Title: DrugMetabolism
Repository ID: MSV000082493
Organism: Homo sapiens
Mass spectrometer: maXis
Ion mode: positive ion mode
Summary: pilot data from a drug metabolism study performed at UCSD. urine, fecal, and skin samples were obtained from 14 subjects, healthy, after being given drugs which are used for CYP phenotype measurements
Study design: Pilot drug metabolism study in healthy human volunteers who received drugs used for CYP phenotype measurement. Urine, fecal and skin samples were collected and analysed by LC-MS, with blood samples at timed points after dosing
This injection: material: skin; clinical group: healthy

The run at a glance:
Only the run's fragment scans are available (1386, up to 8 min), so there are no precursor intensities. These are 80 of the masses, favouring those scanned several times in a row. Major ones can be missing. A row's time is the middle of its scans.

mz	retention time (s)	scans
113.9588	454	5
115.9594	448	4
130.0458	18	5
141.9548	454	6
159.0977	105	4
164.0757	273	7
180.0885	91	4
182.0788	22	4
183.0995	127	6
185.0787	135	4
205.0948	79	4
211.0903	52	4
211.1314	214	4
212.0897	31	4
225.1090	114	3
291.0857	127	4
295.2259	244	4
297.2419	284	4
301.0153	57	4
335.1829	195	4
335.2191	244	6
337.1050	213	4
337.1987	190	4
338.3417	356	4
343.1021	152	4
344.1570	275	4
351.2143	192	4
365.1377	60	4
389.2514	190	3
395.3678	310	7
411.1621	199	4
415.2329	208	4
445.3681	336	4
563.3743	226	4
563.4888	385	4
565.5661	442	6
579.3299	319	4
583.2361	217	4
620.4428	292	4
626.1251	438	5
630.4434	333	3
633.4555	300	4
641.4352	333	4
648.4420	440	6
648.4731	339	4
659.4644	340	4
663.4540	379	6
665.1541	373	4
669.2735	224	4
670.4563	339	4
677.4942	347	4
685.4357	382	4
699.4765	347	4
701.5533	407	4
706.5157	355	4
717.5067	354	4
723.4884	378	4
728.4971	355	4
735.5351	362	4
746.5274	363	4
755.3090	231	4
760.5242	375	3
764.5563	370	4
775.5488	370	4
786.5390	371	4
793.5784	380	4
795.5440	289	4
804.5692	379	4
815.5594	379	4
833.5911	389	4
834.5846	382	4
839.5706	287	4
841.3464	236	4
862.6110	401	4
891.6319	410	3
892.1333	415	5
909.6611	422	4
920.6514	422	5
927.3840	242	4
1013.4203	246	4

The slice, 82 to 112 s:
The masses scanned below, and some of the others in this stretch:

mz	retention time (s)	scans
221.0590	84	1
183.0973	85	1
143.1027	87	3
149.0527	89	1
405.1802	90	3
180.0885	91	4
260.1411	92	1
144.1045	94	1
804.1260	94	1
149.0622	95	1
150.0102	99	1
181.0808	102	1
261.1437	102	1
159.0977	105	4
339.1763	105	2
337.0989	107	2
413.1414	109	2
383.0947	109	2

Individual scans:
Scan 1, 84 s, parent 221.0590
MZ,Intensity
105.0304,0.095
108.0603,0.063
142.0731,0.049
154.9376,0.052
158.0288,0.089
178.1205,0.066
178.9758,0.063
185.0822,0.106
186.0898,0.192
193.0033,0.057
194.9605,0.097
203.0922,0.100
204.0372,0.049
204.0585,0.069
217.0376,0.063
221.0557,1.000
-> Ion formula C10H10ClN4+; adduct and structure open. This scan alone may not settle the call.

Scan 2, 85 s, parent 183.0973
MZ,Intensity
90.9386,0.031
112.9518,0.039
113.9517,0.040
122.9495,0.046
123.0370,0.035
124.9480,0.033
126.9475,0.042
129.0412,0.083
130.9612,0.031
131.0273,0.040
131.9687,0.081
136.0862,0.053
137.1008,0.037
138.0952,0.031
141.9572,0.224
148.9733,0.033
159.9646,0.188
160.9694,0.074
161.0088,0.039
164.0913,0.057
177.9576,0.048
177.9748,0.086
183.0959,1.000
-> Likely inorganic or metal-containing ion. This scan alone may not settle the call.

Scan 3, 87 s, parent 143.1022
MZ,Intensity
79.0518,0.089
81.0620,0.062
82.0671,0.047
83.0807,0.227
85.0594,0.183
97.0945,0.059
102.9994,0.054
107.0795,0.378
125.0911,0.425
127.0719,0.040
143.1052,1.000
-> Losses from the precursor: H2O to 125.0911, 2 H2O to 107.0795, C2H4O2 to 83.0807. Formula: undetermined. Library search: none.

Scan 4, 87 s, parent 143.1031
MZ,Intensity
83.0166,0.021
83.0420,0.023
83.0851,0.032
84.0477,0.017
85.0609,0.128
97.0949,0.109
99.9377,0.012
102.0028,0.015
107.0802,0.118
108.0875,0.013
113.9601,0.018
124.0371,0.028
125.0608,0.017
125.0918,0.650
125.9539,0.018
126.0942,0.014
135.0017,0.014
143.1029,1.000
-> Ion formula probably C6H16NaO2+. This ion alone may not settle the call.
Peak assignments:
  83.0851 = C6H11+
  125.0918 = C6H14NaO+ (loss of H2O)
  143.1029 = precursor

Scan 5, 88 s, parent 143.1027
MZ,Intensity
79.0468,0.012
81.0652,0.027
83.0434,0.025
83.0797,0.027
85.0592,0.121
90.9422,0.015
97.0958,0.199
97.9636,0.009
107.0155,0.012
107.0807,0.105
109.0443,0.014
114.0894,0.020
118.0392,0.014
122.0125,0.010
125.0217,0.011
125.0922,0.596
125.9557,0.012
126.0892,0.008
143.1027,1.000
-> Ion formula probably C6H16NaO2+. This ion alone may not settle the call.
Peak assignments:
  125.0922 = C6H14NaO+ (loss of H2O)
  143.1027 = precursor

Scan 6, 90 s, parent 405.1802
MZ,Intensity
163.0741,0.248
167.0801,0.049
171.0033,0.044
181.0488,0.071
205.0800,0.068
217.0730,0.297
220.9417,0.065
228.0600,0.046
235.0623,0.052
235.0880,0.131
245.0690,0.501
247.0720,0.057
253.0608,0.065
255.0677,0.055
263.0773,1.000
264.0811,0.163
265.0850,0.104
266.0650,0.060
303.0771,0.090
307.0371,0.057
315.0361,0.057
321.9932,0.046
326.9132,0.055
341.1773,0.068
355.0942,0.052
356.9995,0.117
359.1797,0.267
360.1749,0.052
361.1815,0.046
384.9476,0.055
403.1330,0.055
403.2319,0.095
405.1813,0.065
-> Ion formula probably C24H25N2O4+. This scan alone may not settle the call.

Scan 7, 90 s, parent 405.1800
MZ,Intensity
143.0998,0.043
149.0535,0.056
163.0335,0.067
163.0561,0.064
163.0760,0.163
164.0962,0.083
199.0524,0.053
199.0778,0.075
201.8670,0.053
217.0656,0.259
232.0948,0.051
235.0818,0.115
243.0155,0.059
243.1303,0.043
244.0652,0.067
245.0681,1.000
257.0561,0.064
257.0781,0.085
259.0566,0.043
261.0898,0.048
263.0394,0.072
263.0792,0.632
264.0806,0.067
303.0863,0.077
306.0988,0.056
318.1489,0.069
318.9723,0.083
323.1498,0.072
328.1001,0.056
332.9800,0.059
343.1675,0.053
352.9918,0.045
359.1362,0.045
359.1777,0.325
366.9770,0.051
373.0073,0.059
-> Ion formula probably C24H25N2O4+.
Peak assignments:
  149.0535 = C4H9N2O4+
  163.0760 = C10H11O2+
  217.0656 = C16H9O+
  232.0948 = C13H14NO3+
  245.0681 = C16H9N2O+
  257.0781 = C15H13O4+
  261.0898 = C18H13O2+
  263.0792 = C16H11N2O2+
  318.1489 = C21H20NO2+ (loss of C3H5NO2)
  359.1362 = C22H19N2O3+ (loss of C2H6O)

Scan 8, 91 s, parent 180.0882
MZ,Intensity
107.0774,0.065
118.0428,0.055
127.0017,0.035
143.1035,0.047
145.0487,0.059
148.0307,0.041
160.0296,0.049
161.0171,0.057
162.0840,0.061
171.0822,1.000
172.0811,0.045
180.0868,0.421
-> Ion formula C6H14NO5+; adduct and structure open. Possibly formed in the source. Much of the strong signal is not assigned to this ion.

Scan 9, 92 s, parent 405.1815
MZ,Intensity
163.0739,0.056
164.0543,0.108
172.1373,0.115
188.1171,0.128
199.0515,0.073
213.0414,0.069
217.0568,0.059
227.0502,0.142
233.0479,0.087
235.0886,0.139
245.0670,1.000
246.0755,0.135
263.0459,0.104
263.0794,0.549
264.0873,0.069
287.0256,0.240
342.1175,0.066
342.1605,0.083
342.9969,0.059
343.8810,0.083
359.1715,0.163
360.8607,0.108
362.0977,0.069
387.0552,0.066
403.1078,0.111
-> Ion formula probably C24H25N2O4+. This scan alone may not settle the call.
Peak assignments:
  163.0739 = C10H11O2+
  246.0755 = C13H12NO4+
  263.0794 = C16H11N2O2+
  359.1715 = C23H23N2O2+ (loss of CH2O2)

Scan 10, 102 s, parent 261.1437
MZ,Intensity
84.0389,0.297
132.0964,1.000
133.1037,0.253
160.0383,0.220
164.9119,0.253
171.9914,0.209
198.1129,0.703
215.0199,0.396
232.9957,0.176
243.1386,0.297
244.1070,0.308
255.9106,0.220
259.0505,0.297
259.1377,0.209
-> Ion formula probably C11H21N2O5+. This scan alone may not settle the call.

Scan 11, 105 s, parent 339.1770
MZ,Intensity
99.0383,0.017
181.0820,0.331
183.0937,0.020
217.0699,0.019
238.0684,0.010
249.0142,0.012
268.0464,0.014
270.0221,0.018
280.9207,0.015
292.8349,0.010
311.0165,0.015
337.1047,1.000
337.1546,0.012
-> Ion formula probably C16H28NaO6+. Much of the strong signal is not assigned to this ion.

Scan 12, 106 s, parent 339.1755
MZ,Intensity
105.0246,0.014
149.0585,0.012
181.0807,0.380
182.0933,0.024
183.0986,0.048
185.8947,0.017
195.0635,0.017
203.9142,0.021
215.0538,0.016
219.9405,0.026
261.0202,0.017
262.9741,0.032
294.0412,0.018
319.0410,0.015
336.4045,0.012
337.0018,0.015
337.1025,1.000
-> Ion formula probably C16H28NaO6+. Much of the strong signal is not assigned to this ion.

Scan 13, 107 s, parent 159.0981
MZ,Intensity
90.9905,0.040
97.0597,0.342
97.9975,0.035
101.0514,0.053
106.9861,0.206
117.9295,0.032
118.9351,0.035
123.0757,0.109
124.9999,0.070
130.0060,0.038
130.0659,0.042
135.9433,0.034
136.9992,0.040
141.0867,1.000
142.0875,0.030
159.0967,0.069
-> Losses from the precursor: H2O to 141.0867, 2 H2O to 123.0757. Formula: undetermined. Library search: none.

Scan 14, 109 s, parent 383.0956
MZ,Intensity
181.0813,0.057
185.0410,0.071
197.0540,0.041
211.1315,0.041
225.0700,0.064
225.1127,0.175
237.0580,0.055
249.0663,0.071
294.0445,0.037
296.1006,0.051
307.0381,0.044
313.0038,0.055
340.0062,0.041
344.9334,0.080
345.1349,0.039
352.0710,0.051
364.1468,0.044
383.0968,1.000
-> Ion formula probably C15H20NaO10+. This scan alone may not settle the call.

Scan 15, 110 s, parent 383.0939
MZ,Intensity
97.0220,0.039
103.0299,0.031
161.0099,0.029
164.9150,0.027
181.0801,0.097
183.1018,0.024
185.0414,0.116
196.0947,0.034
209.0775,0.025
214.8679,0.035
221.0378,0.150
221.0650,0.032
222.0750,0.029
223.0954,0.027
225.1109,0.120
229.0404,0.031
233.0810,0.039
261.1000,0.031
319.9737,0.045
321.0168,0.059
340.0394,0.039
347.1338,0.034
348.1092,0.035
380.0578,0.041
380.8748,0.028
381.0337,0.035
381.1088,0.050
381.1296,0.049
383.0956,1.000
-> Ion formula probably C15H20NaO10+. This scan alone may not settle the call.

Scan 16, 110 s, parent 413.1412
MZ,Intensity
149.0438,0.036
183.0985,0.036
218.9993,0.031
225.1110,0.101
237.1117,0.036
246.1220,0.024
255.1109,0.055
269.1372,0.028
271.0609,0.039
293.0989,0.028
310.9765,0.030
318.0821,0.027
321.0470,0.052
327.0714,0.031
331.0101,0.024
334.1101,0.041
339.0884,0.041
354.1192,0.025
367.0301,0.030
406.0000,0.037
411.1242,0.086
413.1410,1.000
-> Formula: undetermined. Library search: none.

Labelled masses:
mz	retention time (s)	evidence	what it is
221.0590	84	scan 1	probably C10H10ClN4+
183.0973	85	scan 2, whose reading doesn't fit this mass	unassigned
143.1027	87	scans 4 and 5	tentatively C6H16NaO2+
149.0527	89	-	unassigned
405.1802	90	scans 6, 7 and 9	tentatively C24H25N2O4+
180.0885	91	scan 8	probably C6H14NO5+ (the spectrum may be mixed)
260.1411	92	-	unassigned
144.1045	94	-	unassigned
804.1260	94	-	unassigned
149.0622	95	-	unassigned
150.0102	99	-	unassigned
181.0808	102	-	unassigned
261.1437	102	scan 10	tentatively C11H21N2O5+
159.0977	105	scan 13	unassigned
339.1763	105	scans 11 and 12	tentatively C16H28NaO6+ (the spectrum may be mixed)
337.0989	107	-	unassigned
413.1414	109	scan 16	unassigned
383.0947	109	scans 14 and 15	tentatively C15H20NaO10+